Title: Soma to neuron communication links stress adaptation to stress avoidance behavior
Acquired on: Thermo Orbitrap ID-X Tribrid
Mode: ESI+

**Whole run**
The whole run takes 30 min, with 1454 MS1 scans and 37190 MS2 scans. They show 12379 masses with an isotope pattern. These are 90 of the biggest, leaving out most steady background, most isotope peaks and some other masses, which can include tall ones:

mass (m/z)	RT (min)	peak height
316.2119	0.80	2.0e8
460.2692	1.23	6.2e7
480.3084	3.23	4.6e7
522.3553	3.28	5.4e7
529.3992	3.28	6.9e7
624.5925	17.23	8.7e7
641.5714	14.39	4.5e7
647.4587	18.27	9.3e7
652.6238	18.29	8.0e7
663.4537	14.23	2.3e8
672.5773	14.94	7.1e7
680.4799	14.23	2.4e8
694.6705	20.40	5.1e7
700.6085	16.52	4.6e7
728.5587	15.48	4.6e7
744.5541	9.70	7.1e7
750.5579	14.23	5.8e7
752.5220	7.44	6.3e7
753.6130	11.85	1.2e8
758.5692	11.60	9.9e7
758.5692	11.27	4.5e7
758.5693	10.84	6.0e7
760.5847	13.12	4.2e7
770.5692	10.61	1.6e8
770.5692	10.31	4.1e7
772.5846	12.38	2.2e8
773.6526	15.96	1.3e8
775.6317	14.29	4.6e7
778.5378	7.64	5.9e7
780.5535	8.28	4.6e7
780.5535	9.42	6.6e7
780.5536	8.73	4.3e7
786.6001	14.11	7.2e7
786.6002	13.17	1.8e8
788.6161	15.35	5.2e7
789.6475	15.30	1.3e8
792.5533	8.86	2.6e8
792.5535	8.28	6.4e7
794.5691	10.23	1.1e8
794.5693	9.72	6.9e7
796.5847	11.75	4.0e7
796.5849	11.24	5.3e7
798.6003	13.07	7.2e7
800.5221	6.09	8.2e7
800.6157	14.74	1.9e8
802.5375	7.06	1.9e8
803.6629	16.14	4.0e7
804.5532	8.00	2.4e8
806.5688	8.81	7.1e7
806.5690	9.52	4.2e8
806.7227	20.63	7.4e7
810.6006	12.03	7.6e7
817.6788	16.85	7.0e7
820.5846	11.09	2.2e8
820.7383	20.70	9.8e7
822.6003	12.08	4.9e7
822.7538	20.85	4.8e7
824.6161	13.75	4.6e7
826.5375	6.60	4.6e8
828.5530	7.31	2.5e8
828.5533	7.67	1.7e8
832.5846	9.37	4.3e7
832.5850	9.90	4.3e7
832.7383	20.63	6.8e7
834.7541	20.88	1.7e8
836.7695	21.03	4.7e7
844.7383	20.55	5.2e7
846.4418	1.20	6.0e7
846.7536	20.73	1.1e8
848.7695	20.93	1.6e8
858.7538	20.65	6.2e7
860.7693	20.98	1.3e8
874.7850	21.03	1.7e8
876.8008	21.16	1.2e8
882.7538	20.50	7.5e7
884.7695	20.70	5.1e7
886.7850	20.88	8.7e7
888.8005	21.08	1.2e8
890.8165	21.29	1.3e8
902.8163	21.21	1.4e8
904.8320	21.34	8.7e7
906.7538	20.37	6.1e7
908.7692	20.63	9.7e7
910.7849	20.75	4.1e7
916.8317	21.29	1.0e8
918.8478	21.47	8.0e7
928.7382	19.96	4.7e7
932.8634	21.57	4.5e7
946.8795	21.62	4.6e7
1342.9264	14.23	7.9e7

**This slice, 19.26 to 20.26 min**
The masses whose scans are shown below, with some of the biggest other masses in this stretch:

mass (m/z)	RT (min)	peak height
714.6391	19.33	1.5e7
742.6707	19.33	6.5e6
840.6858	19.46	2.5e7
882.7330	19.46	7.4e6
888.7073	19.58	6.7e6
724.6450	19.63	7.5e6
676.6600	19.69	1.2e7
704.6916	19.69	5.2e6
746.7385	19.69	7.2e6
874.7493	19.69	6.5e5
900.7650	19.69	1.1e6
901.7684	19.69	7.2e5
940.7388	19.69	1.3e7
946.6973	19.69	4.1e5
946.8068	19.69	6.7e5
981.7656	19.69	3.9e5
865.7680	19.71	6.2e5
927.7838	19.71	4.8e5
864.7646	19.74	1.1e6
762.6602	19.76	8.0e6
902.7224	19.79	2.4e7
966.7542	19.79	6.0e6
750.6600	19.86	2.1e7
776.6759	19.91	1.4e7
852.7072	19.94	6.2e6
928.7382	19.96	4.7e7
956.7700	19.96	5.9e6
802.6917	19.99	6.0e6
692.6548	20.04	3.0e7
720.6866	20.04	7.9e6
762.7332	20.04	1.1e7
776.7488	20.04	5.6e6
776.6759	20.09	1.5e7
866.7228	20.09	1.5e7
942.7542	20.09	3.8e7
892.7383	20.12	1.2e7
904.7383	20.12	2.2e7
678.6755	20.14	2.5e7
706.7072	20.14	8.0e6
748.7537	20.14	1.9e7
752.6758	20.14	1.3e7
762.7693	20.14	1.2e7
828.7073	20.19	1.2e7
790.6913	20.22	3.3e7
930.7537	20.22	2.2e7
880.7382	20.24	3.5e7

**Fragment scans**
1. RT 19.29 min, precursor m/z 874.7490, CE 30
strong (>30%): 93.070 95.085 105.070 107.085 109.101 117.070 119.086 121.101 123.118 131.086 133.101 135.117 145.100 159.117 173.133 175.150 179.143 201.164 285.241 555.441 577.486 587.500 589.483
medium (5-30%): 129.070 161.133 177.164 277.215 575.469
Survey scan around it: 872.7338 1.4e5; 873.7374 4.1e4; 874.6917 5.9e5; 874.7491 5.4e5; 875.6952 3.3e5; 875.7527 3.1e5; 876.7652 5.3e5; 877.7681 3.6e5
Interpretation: Small ions: 161.133 C12H17+, 131.086 C10H11+, 129.070 C10H9+, 121.101 C9H13+, 119.086 C9H11+, 109.101 C8H13+, 107.085 C8H11+, 105.070 C8H9+, 95.085 C7H11+, 93.070 C7H9+. No confident formula. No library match. The spectrum may be mixed.

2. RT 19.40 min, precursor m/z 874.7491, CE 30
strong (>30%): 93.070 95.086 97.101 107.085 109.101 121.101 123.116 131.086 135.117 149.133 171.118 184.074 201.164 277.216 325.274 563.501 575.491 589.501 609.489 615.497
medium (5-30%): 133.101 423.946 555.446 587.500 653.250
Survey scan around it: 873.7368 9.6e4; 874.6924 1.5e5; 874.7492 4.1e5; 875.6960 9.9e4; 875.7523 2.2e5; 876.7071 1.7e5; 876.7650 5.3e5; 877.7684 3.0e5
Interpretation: Small ions: 135.117 C10H15+, 133.101 C10H13+, 123.116 C9H15+, 121.101 C9H13+, 109.101 C8H13+, 107.085 C8H11+, 97.101 C7H13+, 95.086 C7H11+, 93.070 C7H9+. No confident formula. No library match.

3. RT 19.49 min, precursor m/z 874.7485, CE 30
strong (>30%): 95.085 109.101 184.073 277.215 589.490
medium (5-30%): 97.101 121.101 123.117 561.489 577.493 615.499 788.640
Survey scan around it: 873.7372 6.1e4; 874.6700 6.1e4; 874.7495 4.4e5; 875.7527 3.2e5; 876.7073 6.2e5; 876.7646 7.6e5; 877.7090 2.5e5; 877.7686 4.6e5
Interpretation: Small ions: 109.101 C8H13+, 97.101 C7H13+, 95.085 C7H11+. No confident formula. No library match.

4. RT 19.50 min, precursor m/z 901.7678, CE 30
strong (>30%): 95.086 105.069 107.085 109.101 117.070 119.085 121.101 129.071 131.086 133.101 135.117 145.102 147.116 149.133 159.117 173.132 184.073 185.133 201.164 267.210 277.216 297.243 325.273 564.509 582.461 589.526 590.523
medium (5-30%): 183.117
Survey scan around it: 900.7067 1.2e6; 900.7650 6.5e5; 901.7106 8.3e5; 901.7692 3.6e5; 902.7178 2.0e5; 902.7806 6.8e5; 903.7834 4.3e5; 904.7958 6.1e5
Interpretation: Small ions: 173.132 C13H17+, 135.117 C10H15+, 121.101 C9H13+, 119.085 C9H11+, 117.070 C9H9+, 107.085 C8H11+, 105.069 C8H9+, 95.086 C7H11+. No confident formula. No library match. The spectrum may be mixed.

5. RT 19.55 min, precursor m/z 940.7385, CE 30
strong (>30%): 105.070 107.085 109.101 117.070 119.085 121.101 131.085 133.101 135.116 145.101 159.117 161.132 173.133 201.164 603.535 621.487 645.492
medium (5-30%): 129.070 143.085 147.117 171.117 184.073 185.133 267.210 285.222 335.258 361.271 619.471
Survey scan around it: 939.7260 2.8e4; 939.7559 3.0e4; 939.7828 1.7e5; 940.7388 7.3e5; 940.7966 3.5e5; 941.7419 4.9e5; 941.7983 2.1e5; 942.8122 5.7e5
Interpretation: Ion C61H98NO6+, likely [M+NH4]+ of C61H94O6; structure open. (p = 0.96). Likely class: Glycerolipids.
Peak formulas, by exact mass:
105.070: C8H9+
107.085: C8H11+
109.101: C8H13+
117.070: C9H9+
119.085: C9H11+
121.101: C9H13+
129.070: C10H9+
131.085: C10H11+
133.101: C10H13+
135.116: C10H15+
143.085: C11H11+
145.101: C11H13+
147.117: C11H15+
159.117: C12H15+
161.132: C12H17+
171.117: C13H15+
173.133: C13H17+
185.133: C14H17+
201.164: C15H21+
267.210: C20H27+
285.222: C20H29O+
335.258: C21H35O3+
603.535: C39H71O4+
619.471: C41H63O4+
621.487: C41H65O4+

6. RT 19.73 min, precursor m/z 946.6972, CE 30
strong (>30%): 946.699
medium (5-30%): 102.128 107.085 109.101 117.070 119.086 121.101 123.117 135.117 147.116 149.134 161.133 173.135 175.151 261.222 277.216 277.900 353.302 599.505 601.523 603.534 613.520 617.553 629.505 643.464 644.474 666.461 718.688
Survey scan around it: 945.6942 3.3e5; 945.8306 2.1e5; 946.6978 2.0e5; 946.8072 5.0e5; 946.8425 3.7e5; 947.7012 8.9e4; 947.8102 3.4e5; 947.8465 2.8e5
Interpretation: The ion is C61H94NaO6+. (p = 0.95) Likely class: Glycerolipids. The selected precursor is its M+1 isotope peak. The spectrum may be mixed.

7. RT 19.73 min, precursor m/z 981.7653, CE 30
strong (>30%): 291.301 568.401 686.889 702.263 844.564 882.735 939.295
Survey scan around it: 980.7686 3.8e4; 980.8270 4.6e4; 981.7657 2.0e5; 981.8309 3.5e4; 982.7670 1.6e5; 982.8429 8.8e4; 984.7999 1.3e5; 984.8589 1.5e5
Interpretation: Best ion formula, uncertain: C63H101N2O6+. This ion alone may not settle the call. Much of the strong signal is not assigned to this ion.

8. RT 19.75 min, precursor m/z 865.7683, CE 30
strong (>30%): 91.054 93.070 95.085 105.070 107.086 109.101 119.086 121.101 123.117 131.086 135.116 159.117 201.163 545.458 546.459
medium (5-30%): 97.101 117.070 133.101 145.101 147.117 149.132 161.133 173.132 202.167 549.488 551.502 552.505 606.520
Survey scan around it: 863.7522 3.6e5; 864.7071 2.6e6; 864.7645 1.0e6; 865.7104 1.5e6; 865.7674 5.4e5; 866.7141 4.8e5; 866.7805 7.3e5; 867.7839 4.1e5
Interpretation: Best ion formula, uncertain: C53H102NO7+. (p = 0.88) Likely class: Glycerolipids. The selected precursor is its M+1 isotope peak. The spectrum may be mixed.

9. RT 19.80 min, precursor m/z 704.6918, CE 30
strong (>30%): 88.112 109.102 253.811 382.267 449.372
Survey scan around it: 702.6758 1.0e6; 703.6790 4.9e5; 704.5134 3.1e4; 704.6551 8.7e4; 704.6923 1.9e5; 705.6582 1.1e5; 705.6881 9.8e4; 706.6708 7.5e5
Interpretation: Best ion formula, uncertain: C46H90NO3+. A better scan would help confirm this.

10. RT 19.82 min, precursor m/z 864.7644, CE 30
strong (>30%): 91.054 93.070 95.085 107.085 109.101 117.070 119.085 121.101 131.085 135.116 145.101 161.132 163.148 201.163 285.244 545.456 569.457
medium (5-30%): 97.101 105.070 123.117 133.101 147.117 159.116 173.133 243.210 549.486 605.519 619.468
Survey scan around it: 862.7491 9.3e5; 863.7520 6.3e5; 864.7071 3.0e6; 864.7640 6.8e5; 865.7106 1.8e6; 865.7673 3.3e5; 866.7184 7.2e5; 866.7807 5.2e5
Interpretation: The ion is C53H102NO7+. (p = 0.92) Likely class: Glycerolipids. A better scan would help confirm this. The spectrum may be mixed.
Peak formulas, by exact mass:
91.054: C7H7+
93.070: C7H9+
95.085: C7H11+
97.101: C7H13+
105.070: C8H9+
107.085: C8H11+
109.101: C8H13+
117.070: C9H9+
119.085: C9H11+
121.101: C9H13+
123.117: C9H15+
131.085: C10H11+
133.101: C10H13+
135.116: C10H15+
145.101: C11H13+
147.117: C11H15+
159.116: C12H15+
161.132: C12H17+
163.148: C12H19+
173.133: C13H17+
201.163: C15H21+
243.210: C18H27+
285.244: C20H31N+•
549.486: C35H65O4+

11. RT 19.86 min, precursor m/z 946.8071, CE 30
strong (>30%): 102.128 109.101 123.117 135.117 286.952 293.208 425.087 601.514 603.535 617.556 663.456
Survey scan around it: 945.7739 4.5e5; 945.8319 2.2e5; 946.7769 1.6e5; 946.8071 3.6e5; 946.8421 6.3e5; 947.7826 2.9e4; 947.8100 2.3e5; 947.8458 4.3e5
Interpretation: Best ion formula, uncertain: C58H108NO8+. A better scan would help confirm this. (p = 0.77) The spectrum may be mixed.
Peak formulas, by exact mass:
109.101: C8H13+
123.117: C9H15+
135.117: C10H15+
603.535: C39H71O4+

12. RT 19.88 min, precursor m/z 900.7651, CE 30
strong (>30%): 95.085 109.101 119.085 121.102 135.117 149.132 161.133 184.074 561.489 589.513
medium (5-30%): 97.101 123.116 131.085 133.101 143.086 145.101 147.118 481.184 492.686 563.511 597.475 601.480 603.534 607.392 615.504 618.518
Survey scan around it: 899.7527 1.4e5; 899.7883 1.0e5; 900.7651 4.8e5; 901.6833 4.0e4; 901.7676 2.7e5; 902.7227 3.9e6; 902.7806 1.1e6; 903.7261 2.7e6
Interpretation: Small ions: 149.132 C11H17+, 145.101 C11H13+, 143.086 C11H11+, 135.117 C10H15+, 133.101 C10H13+, 131.085 C10H11+, 123.116 C9H15+, 109.101 C8H13+, 97.101 C7H13+, 95.085 C7H11+. No confident formula. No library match.

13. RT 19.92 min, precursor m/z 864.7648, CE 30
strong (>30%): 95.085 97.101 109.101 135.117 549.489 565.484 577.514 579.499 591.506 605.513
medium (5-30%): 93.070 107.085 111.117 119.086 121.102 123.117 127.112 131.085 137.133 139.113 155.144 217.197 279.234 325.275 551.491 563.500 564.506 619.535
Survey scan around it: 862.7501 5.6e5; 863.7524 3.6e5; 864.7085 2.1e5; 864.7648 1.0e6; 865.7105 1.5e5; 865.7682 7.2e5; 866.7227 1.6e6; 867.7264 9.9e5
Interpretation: The ion is C53H102NO7+. (p = 0.94). Likely class: Glycerolipids.
Peak formulas, by exact mass:
93.070: C7H9+
95.085: C7H11+
97.101: C7H13+
107.085: C8H11+
109.101: C8H13+
111.117: C8H15+
119.086: C9H11+
121.102: C9H13+
123.117: C9H15+
127.112: C8H15O+
131.085: C10H11+
135.117: C10H15+
137.133: C10H17+
325.275: C23H35N+•
605.513: C38H69O5+

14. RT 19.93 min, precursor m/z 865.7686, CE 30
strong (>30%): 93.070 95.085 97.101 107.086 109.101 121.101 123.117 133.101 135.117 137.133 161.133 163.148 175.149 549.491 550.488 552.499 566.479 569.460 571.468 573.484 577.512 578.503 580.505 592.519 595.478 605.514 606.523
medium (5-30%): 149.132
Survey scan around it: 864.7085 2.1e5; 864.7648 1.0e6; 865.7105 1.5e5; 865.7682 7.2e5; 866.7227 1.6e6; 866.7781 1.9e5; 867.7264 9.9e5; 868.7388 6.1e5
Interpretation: The ion is C53H102NO7+. (p = 0.92) Likely class: Glycerolipids. The selected precursor is its M+1 isotope peak.

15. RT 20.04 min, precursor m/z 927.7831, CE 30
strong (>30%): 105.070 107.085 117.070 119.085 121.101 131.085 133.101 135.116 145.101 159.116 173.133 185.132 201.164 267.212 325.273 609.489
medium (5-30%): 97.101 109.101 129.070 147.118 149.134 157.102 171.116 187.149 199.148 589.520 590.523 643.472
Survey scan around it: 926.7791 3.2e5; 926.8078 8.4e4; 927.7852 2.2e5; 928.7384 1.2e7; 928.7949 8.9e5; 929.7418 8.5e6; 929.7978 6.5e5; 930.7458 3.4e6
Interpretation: Small ions: 171.116 C13H15+, 159.116 C12H15+, 145.101 C11H13+, 135.116 C10H15+, 133.101 C10H13+, 131.085 C10H11+, 129.070 C10H9+, 121.101 C9H13+, 119.085 C9H11+, 117.070 C9H9+, 109.101 C8H13+, 107.085 C8H11+, 105.070 C8H9+, 97.101 C7H13+. No confident formula. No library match.

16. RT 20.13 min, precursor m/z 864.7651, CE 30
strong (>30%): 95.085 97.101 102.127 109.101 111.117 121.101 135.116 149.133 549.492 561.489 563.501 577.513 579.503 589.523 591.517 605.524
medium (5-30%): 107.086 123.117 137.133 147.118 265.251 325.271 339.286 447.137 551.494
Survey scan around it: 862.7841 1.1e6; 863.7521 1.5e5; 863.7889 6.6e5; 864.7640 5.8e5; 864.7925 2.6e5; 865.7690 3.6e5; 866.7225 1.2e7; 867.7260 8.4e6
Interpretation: The ion is C53H102NO7+. A better scan would help confirm this.

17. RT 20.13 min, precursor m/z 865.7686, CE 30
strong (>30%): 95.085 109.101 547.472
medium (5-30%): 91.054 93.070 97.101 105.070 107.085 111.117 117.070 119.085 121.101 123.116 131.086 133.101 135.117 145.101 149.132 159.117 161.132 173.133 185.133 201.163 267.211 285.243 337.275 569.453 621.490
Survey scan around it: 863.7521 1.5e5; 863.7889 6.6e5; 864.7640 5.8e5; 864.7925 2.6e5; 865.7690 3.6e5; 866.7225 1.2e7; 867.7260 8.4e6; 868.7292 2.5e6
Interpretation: Best ion formula, uncertain: C53H102NO7+.

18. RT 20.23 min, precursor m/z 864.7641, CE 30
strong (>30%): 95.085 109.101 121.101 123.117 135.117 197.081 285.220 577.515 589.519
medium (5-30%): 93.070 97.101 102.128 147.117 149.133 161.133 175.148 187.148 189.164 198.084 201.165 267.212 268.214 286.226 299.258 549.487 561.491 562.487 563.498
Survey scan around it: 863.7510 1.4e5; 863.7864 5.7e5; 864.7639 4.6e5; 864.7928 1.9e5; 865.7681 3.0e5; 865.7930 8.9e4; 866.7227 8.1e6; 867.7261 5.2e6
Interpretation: Best ion formula, uncertain: C53H102NO7+. A better scan would help confirm this. (p = 0.73).
Peak formulas, by exact mass:
93.070: C7H9+
95.085: C7H11+
97.101: C7H13+
109.101: C8H13+
121.101: C9H13+
123.117: C9H15+
135.117: C10H15+
147.117: C11H15+
149.133: C11H17+
161.133: C12H17+
175.148: C13H19+
187.148: C14H19+
189.164: C14H21+
197.081: C10H13O4+
285.220: C20H29O+
299.258: C18H35O3+
549.487: C35H65O4+
589.519: C38H69O4+

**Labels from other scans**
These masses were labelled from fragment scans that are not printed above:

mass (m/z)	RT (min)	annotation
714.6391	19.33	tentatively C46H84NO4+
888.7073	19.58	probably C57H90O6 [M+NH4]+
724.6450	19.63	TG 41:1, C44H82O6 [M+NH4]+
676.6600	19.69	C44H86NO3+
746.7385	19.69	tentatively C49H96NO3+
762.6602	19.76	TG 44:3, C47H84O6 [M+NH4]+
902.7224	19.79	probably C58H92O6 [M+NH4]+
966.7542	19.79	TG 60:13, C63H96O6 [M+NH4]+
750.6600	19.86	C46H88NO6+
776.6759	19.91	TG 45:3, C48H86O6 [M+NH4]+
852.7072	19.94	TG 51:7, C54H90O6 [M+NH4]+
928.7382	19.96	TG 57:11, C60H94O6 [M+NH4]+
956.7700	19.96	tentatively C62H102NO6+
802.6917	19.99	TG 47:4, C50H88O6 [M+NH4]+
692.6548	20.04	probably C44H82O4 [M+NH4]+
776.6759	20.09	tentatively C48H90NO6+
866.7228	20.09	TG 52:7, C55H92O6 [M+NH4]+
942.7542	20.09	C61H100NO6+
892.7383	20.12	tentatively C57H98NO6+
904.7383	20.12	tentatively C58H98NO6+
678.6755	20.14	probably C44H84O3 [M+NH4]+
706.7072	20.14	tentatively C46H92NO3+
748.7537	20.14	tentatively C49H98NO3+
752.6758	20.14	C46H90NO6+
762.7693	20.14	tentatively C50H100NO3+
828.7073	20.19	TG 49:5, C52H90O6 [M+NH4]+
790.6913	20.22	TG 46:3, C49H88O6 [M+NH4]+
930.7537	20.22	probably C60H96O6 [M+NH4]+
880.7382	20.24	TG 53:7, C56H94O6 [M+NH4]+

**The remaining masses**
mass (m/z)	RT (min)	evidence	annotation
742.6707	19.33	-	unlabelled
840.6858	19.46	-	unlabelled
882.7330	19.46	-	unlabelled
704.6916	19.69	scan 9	tentatively C46H90NO3+
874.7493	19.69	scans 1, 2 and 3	unlabelled
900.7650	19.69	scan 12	unlabelled
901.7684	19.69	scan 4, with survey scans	probably an isotope peak of 900.7650
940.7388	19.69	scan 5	probably C61H94O6 [M+NH4]+
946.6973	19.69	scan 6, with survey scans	probably an isotope peak of 945.6943
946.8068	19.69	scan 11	tentatively C58H108NO8+ (the spectrum may be mixed)
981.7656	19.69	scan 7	tentatively C63H101N2O6+ (the spectrum may be mixed)
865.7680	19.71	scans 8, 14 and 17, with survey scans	probably an isotope peak of 864.7646
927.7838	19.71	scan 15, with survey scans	probably an isotope peak of 926.7803
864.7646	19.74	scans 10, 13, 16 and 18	probably C53H102NO7+ (the spectrum may be mixed)
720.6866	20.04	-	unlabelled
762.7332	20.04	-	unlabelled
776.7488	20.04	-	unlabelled